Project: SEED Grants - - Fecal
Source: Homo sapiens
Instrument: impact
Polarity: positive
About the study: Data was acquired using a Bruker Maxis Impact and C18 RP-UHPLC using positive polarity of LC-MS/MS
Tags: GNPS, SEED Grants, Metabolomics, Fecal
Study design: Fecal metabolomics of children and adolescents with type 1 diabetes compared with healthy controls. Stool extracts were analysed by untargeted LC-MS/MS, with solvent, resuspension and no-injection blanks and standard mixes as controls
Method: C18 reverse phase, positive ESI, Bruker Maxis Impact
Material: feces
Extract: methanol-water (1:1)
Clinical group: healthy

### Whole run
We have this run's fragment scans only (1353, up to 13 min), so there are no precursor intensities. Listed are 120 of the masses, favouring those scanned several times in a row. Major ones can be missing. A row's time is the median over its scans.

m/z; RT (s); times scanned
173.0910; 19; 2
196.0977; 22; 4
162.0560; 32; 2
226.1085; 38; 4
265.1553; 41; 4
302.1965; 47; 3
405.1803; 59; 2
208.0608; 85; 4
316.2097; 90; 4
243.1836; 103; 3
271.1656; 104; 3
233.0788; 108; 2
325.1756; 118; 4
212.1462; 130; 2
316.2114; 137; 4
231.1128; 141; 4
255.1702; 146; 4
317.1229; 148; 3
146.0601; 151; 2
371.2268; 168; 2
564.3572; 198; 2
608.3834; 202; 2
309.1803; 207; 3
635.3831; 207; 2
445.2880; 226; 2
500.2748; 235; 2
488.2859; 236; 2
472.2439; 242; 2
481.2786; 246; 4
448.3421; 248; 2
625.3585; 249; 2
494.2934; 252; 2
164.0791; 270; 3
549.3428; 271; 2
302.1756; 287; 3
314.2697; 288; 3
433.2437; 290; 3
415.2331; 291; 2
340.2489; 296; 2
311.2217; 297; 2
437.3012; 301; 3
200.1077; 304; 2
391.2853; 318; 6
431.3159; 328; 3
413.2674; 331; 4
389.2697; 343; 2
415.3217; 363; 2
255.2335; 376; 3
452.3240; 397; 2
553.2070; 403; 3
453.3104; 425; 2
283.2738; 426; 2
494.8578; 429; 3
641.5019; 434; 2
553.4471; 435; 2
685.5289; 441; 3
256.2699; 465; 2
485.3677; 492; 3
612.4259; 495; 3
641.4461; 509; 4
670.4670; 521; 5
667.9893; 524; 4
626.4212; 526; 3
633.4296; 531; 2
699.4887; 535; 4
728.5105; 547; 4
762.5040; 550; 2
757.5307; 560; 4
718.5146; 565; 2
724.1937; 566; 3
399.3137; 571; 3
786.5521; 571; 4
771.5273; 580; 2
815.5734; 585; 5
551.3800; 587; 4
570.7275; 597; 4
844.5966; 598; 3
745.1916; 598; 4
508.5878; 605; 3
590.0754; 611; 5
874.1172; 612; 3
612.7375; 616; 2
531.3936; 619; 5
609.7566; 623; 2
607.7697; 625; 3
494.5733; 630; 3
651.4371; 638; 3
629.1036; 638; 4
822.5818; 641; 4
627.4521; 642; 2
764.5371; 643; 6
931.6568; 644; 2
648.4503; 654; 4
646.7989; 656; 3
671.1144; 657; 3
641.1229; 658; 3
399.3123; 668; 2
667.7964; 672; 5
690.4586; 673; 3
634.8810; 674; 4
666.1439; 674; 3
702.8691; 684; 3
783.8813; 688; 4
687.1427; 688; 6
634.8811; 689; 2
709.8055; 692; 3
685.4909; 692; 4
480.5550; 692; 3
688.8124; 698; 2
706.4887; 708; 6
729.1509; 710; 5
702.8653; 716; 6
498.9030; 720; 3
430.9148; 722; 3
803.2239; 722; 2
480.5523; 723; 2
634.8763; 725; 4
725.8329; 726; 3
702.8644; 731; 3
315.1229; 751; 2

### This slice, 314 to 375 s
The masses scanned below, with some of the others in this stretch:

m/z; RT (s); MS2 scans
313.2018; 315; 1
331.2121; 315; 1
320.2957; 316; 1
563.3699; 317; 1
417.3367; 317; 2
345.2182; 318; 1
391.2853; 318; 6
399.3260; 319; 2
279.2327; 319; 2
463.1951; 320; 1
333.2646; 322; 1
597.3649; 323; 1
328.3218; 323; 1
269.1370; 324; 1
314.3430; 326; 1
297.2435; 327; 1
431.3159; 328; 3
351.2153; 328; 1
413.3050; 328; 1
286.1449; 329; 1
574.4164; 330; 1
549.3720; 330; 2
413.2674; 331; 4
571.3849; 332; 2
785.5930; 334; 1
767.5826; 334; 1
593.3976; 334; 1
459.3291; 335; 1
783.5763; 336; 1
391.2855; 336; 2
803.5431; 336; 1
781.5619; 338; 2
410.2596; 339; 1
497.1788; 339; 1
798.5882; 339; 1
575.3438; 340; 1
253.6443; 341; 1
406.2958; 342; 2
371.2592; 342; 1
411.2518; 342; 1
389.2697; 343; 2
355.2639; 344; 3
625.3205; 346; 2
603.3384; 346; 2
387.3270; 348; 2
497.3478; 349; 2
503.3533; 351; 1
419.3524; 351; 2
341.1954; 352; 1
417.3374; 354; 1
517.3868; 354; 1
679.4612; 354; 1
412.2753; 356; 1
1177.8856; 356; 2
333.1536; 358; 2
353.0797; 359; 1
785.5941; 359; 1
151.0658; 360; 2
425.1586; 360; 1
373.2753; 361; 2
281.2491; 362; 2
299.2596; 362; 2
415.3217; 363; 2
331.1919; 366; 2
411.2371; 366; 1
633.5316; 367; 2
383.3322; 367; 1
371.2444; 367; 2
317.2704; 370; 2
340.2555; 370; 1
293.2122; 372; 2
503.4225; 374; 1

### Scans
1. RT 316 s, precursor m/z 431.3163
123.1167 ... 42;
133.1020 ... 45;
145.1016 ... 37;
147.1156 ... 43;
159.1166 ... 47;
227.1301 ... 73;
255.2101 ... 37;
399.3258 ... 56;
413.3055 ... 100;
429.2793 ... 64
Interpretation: The ion is C27H43O4+. (p = 0.99). Likely class: Steroids and steroid derivatives.
Peak formulas, by exact mass:
413.3055 C27H41O3+ (loss of H2O)
255.2101 C19H27+
227.1301 C12H19O4+
159.1166 C12H15+
145.1016 C11H13+
133.1020 C10H13+
123.1167 C9H15+

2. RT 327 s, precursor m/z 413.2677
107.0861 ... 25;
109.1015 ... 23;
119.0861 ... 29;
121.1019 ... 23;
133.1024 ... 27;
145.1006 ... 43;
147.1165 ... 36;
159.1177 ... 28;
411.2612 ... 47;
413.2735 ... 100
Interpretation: Small ions: 159.1177 C12H15+, 133.1024 C10H13+, 121.1019 C9H13+. No confident formula. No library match.

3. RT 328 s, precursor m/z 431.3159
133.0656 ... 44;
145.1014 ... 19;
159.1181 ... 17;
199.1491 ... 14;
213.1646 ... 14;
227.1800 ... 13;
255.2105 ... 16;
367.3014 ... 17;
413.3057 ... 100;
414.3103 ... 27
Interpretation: The ion is C27H43O4+. (p = 1.00). Likely class: Steroids and steroid derivatives.
Peak formulas, by exact mass:
413.3057 C27H41O3+ (loss of H2O)
367.3014 C26H39O+ (loss of CH2O2 + H2O)
255.2105 C19H27+
227.1800 C17H23+
213.1646 C16H21+
199.1491 C15H19+
159.1181 C12H15+
145.1014 C11H13+
133.0656 C9H9O+

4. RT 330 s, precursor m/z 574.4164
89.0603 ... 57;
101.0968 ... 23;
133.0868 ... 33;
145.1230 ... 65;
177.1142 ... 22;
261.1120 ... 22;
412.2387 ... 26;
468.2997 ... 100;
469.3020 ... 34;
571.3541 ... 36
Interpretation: Small ions: 89.0603 C4H9O2+. Commonly read as 89.0603 (polyethylene glycol unit), though other structures fit. No confident formula. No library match.

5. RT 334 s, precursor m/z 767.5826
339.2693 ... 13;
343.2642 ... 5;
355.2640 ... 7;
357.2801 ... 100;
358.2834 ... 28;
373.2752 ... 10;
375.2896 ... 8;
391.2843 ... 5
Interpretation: Likely formula C48H78O7 ([M+H]+, ion C48H79O7+). (p = 0.90). Likely class: Steroids and steroid derivatives.
Ranked candidates for C48H78O7 [M+H]+:
0.12 CC(CCC(=O)OC1CCC2(C)C(C1)CC(O)C1C2CCC2(C)C(C(C)CCC(=O)O)CCC12)C1CCC2C3C(O)CC4CC(O)CCC4(C)C3CCC12C
0.08 CC(CCC(=O)OC1CCC2(C)C(CCC3C2CC(O)C2(C)C(C(C)CCC(=O)O)CCC32)C1)C1CCC2C3CCC4CC(O)CCC4(C)C3CC(O)C12C
0.03 CC(CCC(=O)O)C1CCC2C3C(O)CC4CC(OC(=O)CCC(C)C5CCC6C7CCC8CC(O)CCC8(C)C7CC(O)C56C)CCC4(C)C3CCC12C
0.03 CC(CCC(=O)OC1CCC2(C)C(C1)CC(O)C1C2CCC2(C)C(C(C)CCC(=O)O)CCC12)C1CCC2C3CC(O)C4CC(O)CCC4(C)C3CCC12C
0.03 CC(CCC(=O)OC1CC2CC(O)CCC2(C)C2CCC3(C)C(C(C)CCC(=O)O)CCC3C12)C1CCC2C3C(O)CC4CC(O)CCC4(C)C3CCC12C
0.71 not listed
Peak formulas, by exact mass:
391.2843 C24H39O4+
375.2896 C24H39O3+
373.2752 C24H37O3+
357.2801 C24H37O2+
355.2640 C24H35O2+
343.2642 C23H35O2+
339.2693 C24H35O+

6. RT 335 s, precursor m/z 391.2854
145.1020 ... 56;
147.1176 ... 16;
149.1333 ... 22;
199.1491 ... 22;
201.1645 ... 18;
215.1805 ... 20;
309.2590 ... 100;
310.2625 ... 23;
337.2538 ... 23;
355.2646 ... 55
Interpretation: C24H38O4, seen as [M+H]+. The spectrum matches 12-Ketolithocholic acid, CC(CCC(=O)O)C1CCC2C3CCC4CC(O)CCC4(C)C3CC(=O)C12C (MSI level 2). Belongs to Lipids and lipid-like molecules / Steroids and steroid derivatives.
Peak formulas, by exact mass:
355.2646 C24H35O2+ (loss of 2 H2O)
337.2538 C24H33O+ (loss of 3 H2O)
309.2590 C23H33+
215.1805 C16H23+
201.1645 C15H21+
199.1491 C15H19+
149.1333 C11H17+
147.1176 C11H15+
145.1020 C11H13+

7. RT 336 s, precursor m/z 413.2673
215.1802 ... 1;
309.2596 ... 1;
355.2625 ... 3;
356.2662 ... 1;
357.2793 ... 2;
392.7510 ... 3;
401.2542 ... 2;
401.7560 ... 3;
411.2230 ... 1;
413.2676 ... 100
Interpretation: Comes out with scan 6, and together they fit one molecule, C24H38O4, as [M+H]+ there and [M+Na]+ here. So this ion is probably C24H38NaO4+.
Ranked candidates for C24H38O4 [M+Na]+:
0.18 12-Ketolithocholic acid, CC(CCC(=O)O)C1CCC2C3CCC4CC(O)CCC4(C)C3CC(=O)C12C
0.12 Apocholic acid, CC(CCC(=O)O)C1CCC2=C3CCC4CC(O)CCC4(C)C3CC(O)C21C
0.09 3beta,6beta-Dihydroxychol-4-en-24-oic Acid, CC(CCC(=O)O)C1CCC2C3CC(O)C4=CC(O)CCC4(C)C3CCC12C
0.04 CC(CCC(=O)O)C1CCC2C3CC(=O)C4CC(O)CCC4(C)C3CCC12C
0.03 3beta-Hydroxy-11-oxo-5beta-cholan-24-oic Acid, CC(CCC(=O)O)C1CCC2C3CCC4CC(O)CCC4(C)C3C(=O)CC12C
0.54 not listed

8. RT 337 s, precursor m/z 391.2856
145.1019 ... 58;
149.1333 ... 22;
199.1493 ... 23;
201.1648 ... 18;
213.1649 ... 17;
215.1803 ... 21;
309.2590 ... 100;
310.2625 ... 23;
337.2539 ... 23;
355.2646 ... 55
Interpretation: 12-Ketolithocholic acid, C24H38O4, [M+H]+, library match (level 2). SMILES C(=O)(O)CCC(C)C1CCC2C3CCC4CC(O)CCC4(C)C3CC(=O)C12C. (Lipids and lipid-like molecules / Steroids and steroid derivatives).
Peak formulas, by exact mass:
355.2646 C24H35O2+ (loss of 2 H2O)
337.2539 C24H33O+ (loss of 3 H2O)
309.2590 C23H33+
215.1803 C16H23+
213.1649 C16H21+
201.1648 C15H21+
199.1493 C15H19+
149.1333 C11H17+
145.1019 C11H13+

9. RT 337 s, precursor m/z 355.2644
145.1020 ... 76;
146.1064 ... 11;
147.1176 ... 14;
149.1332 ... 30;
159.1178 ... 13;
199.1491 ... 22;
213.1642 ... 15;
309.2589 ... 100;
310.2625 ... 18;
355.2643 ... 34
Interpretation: The ion is C24H35O2+. (p = 1.00). Likely class: Steroids and steroid derivatives. Possibly formed in the source.
Peak formulas, by exact mass:
355.2643 C24H35O2+ (precursor)
309.2589 C23H33+ (loss of CH2O2)
213.1642 C16H21+
199.1491 C15H19+
159.1178 C12H15+
149.1332 C11H17+
147.1176 C11H15+
145.1020 C11H13+

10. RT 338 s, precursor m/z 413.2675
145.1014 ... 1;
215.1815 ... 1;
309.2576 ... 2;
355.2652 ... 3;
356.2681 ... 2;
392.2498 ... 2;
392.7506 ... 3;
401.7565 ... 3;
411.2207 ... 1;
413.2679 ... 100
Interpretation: Comes out with scan 6, and the two masses fit one molecule, C24H38O4, as [M+H]+ there and [M+Na]+ here. [M+Na]+ of C24H38O4; best candidate, uncertain: 12-Ketolithocholic acid, CC(CCC(=O)O)C1CCC2C3CCC4CC(O)CCC4(C)C3CC(=O)C12C. (p = 0.54). Likely class: Steroids and steroid derivatives.
Ranked candidates for C24H38O4 [M+Na]+:
0.54 12-Ketolithocholic acid, CC(CCC(=O)O)C1CCC2C3CCC4CC(O)CCC4(C)C3CC(=O)C12C
0.11 3a,7k-chenodeoxy-cholic-acid, CC(CCC(=O)O)C1CCC2C3C(=O)CC4CC(O)CCC4(C)C3CCC12C
0.04 7beta-Hydroxy-12-oxo-5beta-cholan-24-oic Acid, CC(CCC(=O)O)C1CCC2C3C(O)CC4CCCCC4(C)C3CC(=O)C12C
0.31 not listed
Peak formulas, by exact mass:
413.2679 C24H38NaO4+ (precursor)
215.1815 C16H23+
145.1014 C11H13+

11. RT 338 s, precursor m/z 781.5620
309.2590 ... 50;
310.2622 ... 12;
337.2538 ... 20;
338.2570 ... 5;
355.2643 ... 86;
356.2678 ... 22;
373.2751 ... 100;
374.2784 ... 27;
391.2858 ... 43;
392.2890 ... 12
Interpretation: Comes out with scan 6, and the two masses fit one molecule, C24H38O4, as [M+H]+ there and [2M+H]+ here. So this ion is probably C48H77O8+.
Peak formulas, by exact mass:
391.2858 C24H39O4+
373.2751 C24H37O3+
355.2643 C24H35O2+
337.2538 C24H33O+
309.2590 C23H33+

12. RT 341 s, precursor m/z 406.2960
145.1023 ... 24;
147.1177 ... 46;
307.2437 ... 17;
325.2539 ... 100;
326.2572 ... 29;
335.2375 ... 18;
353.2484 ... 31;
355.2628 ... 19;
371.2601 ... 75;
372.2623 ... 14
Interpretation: The ion is C24H40NO4+. (p = 1.00). Likely class: Steroids and steroid derivatives.
Peak formulas, by exact mass:
371.2601 C24H35O3+ (loss of H2O + NH3)
353.2484 C24H33O2+ (loss of 2 H2O + NH3)
335.2375 C24H31O+
325.2539 C23H33O+
307.2437 C23H31+
147.1177 C11H15+
145.1023 C11H13+

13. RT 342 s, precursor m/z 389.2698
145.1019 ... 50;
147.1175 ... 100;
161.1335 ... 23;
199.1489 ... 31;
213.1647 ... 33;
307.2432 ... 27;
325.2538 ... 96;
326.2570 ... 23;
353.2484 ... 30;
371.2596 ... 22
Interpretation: The ion is C24H37O4+. (p = 1.00). Likely class: Steroids and steroid derivatives.
Peak formulas, by exact mass:
371.2596 C24H35O3+ (loss of H2O)
353.2484 C24H33O2+ (loss of 2 H2O)
325.2538 C23H33O+ (loss of CH2O2 + H2O)
307.2432 C23H31+
213.1647 C16H21+
199.1489 C15H19+
161.1335 C12H17+
147.1175 C11H15+
145.1019 C11H13+

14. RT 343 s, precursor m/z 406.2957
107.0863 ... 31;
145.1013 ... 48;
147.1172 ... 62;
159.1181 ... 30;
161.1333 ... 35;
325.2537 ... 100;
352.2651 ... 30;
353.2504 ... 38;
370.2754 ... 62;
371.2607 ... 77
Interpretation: Ion formula probably C24H40NO4+. (p = 0.73). Likely class: Steroids and steroid derivatives.
Peak formulas, by exact mass:
371.2607 C24H35O3+ (loss of H2O + NH3)
370.2754 C24H36NO2+ (loss of 2 H2O)
353.2504 C24H33O2+ (loss of 2 H2O + NH3)
352.2651 C24H34NO+ (loss of 3 H2O)
325.2537 C23H33O+
161.1333 C12H17+
159.1181 C12H15+
147.1172 C11H15+
145.1013 C11H13+
107.0863 C8H11+

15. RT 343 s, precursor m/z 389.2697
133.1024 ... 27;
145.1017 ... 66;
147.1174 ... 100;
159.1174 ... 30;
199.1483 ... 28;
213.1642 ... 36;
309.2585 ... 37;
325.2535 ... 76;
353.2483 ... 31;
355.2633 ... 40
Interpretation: The ion is C24H37O4+. (p = 1.00). Likely class: Steroids and steroid derivatives.
Peak formulas, by exact mass:
353.2483 C24H33O2+ (loss of 2 H2O)
325.2535 C23H33O+ (loss of CH2O2 + H2O)
309.2585 C23H33+ (loss of CH4O4)
213.1642 C16H21+
199.1483 C15H19+
159.1174 C12H15+
147.1174 C11H15+
145.1017 C11H13+
133.1024 C10H13+

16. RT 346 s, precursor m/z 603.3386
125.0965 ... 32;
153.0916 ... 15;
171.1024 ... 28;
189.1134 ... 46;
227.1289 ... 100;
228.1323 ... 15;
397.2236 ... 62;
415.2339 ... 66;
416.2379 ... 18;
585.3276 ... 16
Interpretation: Ion formula probably C30H51O12+.
Peak formulas, by exact mass:
585.3276 C30H49O11+ (loss of H2O)
415.2339 C21H35O8+
397.2236 C21H33O7+
227.1289 C12H19O4+
189.1134 C9H17O4+
171.1024 C9H15O3+
153.0916 C9H13O2+
125.0965 C8H13O+

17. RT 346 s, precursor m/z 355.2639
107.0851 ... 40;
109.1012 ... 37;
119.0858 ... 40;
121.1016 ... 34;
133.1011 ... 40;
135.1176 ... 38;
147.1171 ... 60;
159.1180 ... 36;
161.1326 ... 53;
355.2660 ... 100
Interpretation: Ion formula probably C24H35O2+. (p = 0.89). Likely class: Steroids and steroid derivatives.
Peak formulas, by exact mass:
355.2660 C24H35O2+ (precursor)
161.1326 C12H17+
159.1180 C12H15+
147.1171 C11H15+
135.1176 C10H15+
133.1011 C10H13+
121.1016 C9H13+
119.0858 C9H11+
109.1012 C8H13+
107.0851 C8H11+

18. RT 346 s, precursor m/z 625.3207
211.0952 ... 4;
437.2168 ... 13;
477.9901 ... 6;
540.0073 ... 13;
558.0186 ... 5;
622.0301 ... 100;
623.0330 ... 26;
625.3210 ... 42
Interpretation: The ion is C30H50NaO12+. This ion alone may not settle the call. Some main peaks are unassigned, so the spectrum may be mixed.

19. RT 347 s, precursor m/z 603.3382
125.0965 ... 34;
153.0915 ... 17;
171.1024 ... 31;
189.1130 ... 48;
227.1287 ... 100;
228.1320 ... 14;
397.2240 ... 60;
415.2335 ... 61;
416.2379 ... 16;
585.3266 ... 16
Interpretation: Ion formula probably C30H51O12+.
Peak formulas, by exact mass:
585.3266 C30H49O11+ (loss of H2O)
415.2335 C21H35O8+
397.2240 C21H33O7+
227.1287 C12H19O4+
189.1130 C9H17O4+
171.1024 C9H15O3+
153.0915 C9H13O2+
125.0965 C8H13O+

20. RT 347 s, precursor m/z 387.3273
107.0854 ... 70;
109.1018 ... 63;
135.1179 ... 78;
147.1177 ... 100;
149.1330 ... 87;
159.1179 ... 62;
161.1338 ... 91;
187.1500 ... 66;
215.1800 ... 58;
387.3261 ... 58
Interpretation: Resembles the [M+H-2H2O]+ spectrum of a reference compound (CC(CCC(O)C(C)C(=O)O)C1CCC2C3C(O)CC4CC(O)CCC4(C)C3CCC12C, m/z 415.3207); the precursor differs by -CO. Ion formula C26H43O2+. The link is tentative.
Peak formulas, by exact mass:
387.3261 C26H43O2+ (precursor)
215.1800 C16H23+
187.1500 C14H19+
161.1338 C12H17+
159.1179 C12H15+
149.1330 C11H17+
147.1177 C11H15+
135.1179 C10H15+
109.1018 C8H13+
107.0854 C8H11+

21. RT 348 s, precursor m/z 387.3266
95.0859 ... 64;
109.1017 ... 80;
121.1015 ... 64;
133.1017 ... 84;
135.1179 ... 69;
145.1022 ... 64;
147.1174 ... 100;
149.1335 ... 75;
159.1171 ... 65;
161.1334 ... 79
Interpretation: The ion is C26H43O2+. (p = 0.98). Likely class: Steroids and steroid derivatives.
Peak formulas, by exact mass:
161.1334 C12H17+
159.1171 C12H15+
149.1335 C11H17+
147.1174 C11H15+
145.1022 C11H13+
135.1179 C10H15+
133.1017 C10H13+
121.1015 C9H13+
109.1017 C8H13+
95.0859 C7H11+

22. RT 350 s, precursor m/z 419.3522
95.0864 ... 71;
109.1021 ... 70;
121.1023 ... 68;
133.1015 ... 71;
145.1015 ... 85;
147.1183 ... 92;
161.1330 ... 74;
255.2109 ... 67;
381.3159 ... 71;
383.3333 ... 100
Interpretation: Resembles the [M+H-2H2O]+ spectrum of 5beta-Bufol (CC(CCCC(C)(O)CO)C1CCC2C3C(O)CC4CC(O)CCC4(C)C3CC(O)C12C, m/z 417.3363); the precursor differs by +H2. Ion formula C27H47O3+. The formula is firmer than the structure.
Peak formulas, by exact mass:
383.3333 C27H43O+ (loss of 2 H2O)
161.1330 C12H17+
147.1183 C11H15+
145.1015 C11H13+
133.1015 C10H13+
121.1023 C9H13+
109.1021 C8H13+
95.0864 C7H11+

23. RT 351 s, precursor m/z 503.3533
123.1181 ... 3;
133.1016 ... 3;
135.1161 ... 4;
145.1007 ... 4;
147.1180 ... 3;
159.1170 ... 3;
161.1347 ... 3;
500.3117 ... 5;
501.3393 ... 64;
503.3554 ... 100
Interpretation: Formula candidates: C34H47O3+ 0.47. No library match.

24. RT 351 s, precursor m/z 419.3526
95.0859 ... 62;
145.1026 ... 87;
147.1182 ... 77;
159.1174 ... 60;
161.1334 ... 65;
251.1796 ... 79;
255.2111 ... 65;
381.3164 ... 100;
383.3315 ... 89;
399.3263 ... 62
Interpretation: The ion is C27H47O3+. (p = 1.00). Likely class: Steroids and steroid derivatives.
Ranked candidates for C27H46O3 [M+H]+:
0.16 cholest-5-ene-3beta,7alpha,26-triol, CC(CO)CCCC(C)C1CCC2C3C(O)C=C4CC(O)CCC4(C)C3CCC12C
0.04 24S,25-dihydroxycholesterol, CC(CCC(O)C(C)(C)O)C1CCC2C3CC=C4CC(O)CCC4(C)C3CCC12C
0.04 7alpha,25-dihydroxycholesterol, CC(CCCC(C)(C)O)C1CCC2C3C(O)C=C4CC(O)CCC4(C)C3CCC12C
0.04 24,26-dihydroxycholesterol, CC(CO)C(O)CCC(C)C1CCC2C3CC=C4CC(O)CCC4(C)C3CCC12C
0.03 16alpha,27-dihydroxycholesterol, CC(CO)CCCC(C)C1C(O)CC2C3CC=C4CC(O)CCC4(C)C3CCC21C
0.69 not listed
Peak formulas, by exact mass:
383.3315 C27H43O+ (loss of 2 H2O)
161.1334 C12H17+
159.1174 C12H15+
147.1182 C11H15+
145.1026 C11H13+
95.0859 C7H11+

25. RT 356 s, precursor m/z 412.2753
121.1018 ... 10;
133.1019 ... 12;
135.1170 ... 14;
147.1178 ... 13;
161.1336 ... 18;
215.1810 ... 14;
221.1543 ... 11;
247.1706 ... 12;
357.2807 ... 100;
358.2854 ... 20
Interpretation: Small ions: 161.1336 C12H17+, 147.1178 C11H15+. No confident formula. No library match.

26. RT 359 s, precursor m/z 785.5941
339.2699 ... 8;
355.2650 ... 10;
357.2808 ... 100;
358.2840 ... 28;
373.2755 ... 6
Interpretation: The ion is C48H81O8+. (p = 1.00). Likely class: Steroids and steroid derivatives.
Peak formulas, by exact mass:
373.2755 C24H37O3+
357.2808 C24H37O2+
355.2650 C24H35O2+
339.2699 C24H35O+

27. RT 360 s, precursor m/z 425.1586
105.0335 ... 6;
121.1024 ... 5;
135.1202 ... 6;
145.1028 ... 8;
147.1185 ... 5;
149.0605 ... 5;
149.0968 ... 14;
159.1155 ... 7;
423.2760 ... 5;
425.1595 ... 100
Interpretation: Small ions: 121.1024 C9H13+. Formula candidates: C22H26NaO7+ 0.08. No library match.

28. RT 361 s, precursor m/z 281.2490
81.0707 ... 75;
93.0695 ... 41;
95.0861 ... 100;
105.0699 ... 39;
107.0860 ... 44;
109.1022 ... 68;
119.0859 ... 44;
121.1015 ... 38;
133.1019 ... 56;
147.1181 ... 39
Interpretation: The ion is C18H33O2+. (p = 1.00). Likely class: Fatty Acyls.
Peak formulas, by exact mass:
147.1181 C11H15+
133.1019 C10H13+
121.1015 C9H13+
119.0859 C9H11+
109.1022 C8H13+
107.0860 C8H11+
105.0699 C8H9+
95.0861 C7H11+
93.0695 C7H9+
81.0707 C6H9+

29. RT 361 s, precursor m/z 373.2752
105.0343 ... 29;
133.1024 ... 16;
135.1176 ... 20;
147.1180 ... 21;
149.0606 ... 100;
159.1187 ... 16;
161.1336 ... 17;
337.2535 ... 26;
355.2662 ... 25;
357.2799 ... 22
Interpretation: Ion formula probably C24H37O3+. Possibly formed in the source. (p = 0.90).
Peak formulas, by exact mass:
355.2662 C24H35O2+ (loss of H2O)
337.2535 C24H33O+ (loss of 2 H2O)
161.1336 C12H17+
159.1187 C12H15+
149.0606 C9H9O2+
147.1180 C11H15+
135.1176 C10H15+
133.1024 C10H13+
105.0343 C7H5O+

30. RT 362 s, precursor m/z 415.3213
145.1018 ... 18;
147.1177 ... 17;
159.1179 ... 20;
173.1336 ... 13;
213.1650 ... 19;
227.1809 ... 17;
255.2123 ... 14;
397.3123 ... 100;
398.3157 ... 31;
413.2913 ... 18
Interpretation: [M+H-2H2O]+, C27H46O5, CC(CCCC(C)C1CCC2C3C(O)CC4CC(O)CCC4(C)C3CC(O)C12C)C(=O)O, trihydroxycholestanoic acid [level 2]. Class: Lipids and lipid-like molecules > Steroids and steroid derivatives.
Peak formulas, by exact mass:
397.3123 C27H41O2+ (loss of H2O)
255.2123 C19H27+
227.1809 C17H23+
213.1650 C16H21+
173.1336 C13H17+
159.1179 C12H15+
147.1177 C11H15+
145.1018 C11H13+

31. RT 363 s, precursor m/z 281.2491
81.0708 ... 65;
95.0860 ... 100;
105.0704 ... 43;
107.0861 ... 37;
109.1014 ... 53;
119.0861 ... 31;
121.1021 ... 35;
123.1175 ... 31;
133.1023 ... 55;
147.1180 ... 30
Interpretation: The ion is C18H33O2+. (p = 1.00). Likely class: Fatty Acyls.
Peak formulas, by exact mass:
147.1180 C11H15+
133.1023 C10H13+
123.1175 C9H15+
121.1021 C9H13+
119.0861 C9H11+
109.1014 C8H13+
107.0861 C8H11+
105.0704 C8H9+
95.0860 C7H11+
81.0708 C6H9+

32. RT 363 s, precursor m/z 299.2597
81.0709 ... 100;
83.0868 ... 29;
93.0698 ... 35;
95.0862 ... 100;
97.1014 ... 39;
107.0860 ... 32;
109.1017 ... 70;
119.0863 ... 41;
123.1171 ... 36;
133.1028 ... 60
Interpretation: Tentatively the lipid FA 16:1;O ethyl ester (C18H34O3, [M+H]+). (p = 0.56).
Peak formulas, by exact mass:
133.1028 C10H13+
123.1171 C9H15+
119.0863 C9H11+
109.1017 C8H13+
107.0860 C8H11+
97.1014 C7H13+
95.0862 C7H11+
93.0698 C7H9+
83.0868 C6H11+
81.0709 C6H9+

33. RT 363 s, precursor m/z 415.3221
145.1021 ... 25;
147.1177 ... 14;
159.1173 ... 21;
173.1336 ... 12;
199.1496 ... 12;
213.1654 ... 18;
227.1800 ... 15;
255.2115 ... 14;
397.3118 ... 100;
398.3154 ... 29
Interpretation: Neutral formula C27H46O5 ([M+H-2H2O]+); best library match trihydroxycholestanoic acid, SMILES C(CCC(C)C(=O)O)C(C)C1CCC2C3C(O)CC4CC(O)CCC4(C)C3CC(O)C12C. Class: Steroids and steroid derivatives.
Peak formulas, by exact mass:
397.3118 C27H41O2+ (loss of H2O)
255.2115 C19H27+
227.1800 C17H23+
213.1654 C16H21+
199.1496 C15H19+
173.1336 C13H17+
159.1173 C12H15+
147.1177 C11H15+
145.1021 C11H13+

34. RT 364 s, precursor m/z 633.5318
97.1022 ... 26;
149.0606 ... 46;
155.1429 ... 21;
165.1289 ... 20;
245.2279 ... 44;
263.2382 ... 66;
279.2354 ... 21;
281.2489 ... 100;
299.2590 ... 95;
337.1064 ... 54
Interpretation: The ion is C36H73O8+. (p = 0.99). Likely class: Fatty Acyls.
Peak formulas, by exact mass:
299.2590 C18H35O3+
281.2489 C18H33O2+
279.2354 C18H31O2+
263.2382 C18H31O+
245.2279 C18H29+
165.1289 C11H17O+
155.1429 C10H19O+
149.0606 C9H9O2+
97.1022 C7H13+

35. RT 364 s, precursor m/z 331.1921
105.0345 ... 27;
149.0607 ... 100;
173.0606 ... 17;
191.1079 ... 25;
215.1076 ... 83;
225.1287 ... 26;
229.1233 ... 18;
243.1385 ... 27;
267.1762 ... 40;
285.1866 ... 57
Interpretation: Ion formula probably C20H27O4+. (p = 0.80).
Peak formulas, by exact mass:
285.1866 C19H25O2+ (loss of CH2O2)
267.1762 C19H23O+ (loss of CH2O2 + H2O)
243.1385 C16H19O2+ (loss of C4H8O2)
229.1233 C15H17O2+
225.1287 C16H17O+
215.1076 C14H15O2+
191.1079 C12H15O2+
173.0606 C11H9O2+
149.0607 C9H9O2+
105.0345 C7H5O+

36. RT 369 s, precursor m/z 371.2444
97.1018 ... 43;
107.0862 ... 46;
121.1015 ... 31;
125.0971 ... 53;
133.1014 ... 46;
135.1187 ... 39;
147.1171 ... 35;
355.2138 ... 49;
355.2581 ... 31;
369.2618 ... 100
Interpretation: Ion formula probably C20H35O6+. A better scan would help confirm this. (p = 0.82).
Peak formulas, by exact mass:
355.2138 C19H31O6+ (loss of CH4)
147.1171 C11H15+
135.1187 C10H15+
133.1014 C10H13+
125.0971 C8H13O+
121.1015 C9H13+
107.0862 C8H11+
97.1018 C7H13+

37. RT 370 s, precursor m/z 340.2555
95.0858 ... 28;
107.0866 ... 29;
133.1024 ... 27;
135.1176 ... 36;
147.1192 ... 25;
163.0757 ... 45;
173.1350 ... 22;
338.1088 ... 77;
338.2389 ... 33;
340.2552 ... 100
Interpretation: Small ions: 135.1176 C10H15+, 133.1024 C10H13+, 107.0866 C8H11+. No confident formula. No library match.

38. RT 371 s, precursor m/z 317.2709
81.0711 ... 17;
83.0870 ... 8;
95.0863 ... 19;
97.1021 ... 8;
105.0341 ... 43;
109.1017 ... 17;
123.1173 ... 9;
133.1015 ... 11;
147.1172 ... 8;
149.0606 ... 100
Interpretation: Likely formula C18H36O4 ([M+H]+, ion C18H37O4+).

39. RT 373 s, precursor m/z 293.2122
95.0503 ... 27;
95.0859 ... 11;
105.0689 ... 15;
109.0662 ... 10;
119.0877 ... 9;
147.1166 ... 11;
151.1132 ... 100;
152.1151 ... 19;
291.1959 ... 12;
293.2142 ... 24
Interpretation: The ion is C18H29O3+. (p = 1.00).
Peak formulas, by exact mass:
293.2142 C18H29O3+ (precursor)
151.1132 C10H15O+
147.1166 C11H15+
119.0877 C9H11+
109.0662 C7H9O+
105.0689 C8H9+
95.0859 C7H11+
95.0503 C6H7O+

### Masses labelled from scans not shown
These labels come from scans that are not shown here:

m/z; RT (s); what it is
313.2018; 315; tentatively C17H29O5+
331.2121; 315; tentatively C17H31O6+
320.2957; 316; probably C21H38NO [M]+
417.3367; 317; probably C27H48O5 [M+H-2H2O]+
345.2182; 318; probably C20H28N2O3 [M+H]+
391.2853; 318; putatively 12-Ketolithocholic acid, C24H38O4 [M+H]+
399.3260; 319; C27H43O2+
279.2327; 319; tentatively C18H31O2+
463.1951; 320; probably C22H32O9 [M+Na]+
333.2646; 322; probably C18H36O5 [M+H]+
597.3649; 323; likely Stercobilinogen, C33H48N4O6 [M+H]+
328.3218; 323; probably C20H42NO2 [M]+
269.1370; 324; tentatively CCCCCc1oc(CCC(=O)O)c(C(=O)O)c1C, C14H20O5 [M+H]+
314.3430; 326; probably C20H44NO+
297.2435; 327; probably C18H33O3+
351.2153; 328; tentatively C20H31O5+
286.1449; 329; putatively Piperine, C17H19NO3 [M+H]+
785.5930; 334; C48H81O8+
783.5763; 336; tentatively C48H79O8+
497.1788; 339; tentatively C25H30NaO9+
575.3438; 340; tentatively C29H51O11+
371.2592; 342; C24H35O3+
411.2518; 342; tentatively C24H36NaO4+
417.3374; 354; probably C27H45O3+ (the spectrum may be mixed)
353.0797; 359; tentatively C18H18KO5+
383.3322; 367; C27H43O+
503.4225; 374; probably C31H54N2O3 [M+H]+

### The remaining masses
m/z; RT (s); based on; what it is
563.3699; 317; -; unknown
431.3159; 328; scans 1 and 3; C27H43O4+
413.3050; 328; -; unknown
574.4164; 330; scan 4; unknown
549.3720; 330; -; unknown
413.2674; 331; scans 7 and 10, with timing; probably [M+Na]+ of the molecule that gives 391.2855 (putatively 12-Ketolithocholic acid)
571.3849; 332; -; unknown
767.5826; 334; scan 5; probably C48H78O7 [M+H]+
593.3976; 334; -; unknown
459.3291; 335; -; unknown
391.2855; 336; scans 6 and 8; putatively 12-Ketolithocholic acid, C24H38O4 [M+H]+
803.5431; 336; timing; probably [2M+Na]+ of the molecule that gives 391.2855 (putatively 12-Ketolithocholic acid)
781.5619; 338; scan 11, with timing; probably [2M+H]+ of the molecule that gives 391.2855 (putatively 12-Ketolithocholic acid)
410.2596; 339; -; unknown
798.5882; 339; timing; probably [2M+NH4]+ of the molecule that gives 391.2855 (putatively 12-Ketolithocholic acid)
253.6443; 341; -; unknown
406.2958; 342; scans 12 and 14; C24H40NO4+
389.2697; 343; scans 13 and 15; C24H37O4+
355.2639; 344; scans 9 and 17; C24H35O2+
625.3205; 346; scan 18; probably C30H50NaO12+ (the spectrum may be mixed)
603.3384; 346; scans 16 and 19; tentatively C30H51O12+
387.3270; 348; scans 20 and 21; C26H43O2+
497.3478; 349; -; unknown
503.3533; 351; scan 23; unknown
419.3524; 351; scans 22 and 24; C27H47O3+
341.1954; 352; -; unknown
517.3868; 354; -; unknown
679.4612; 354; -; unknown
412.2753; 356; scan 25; unknown
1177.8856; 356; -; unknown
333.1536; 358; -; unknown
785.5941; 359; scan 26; C48H81O8+
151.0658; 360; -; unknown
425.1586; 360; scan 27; unknown
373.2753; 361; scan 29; tentatively C24H37O3+
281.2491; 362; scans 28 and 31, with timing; probably [M+H-H2O]+ of the molecule that gives 299.2596 (tentatively FA 16:1;O ethyl ester)
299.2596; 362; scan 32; tentatively FA 16:1;O ethyl ester, C18H34O3 [M+H]+
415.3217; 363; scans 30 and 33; putatively trihydroxycholestanoic acid, C27H46O5 [M+H-2H2O]+
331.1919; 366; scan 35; tentatively C20H27O4+
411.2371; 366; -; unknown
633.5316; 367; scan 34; C36H73O8+
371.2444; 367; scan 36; tentatively C20H35O6+
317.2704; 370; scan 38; probably C18H36O4 [M+H]+
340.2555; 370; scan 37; unknown
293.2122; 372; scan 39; C18H29O3+

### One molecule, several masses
- At 336 s, 5 masses probably come from one molecule, putatively 12-Ketolithocholic acid (C24H38O4): 391.2855 [M+H]+, 413.2674 [M+Na]+, 781.5619 [2M+H]+, 803.5431 [2M+Na]+ and 798.5882 [2M+NH4]+.
- At 362 s, 2 masses probably come from one molecule, tentatively FA 16:1;O ethyl ester (C18H34O3): 299.2596 [M+H]+ and 281.2491 [M+H-H2O]+.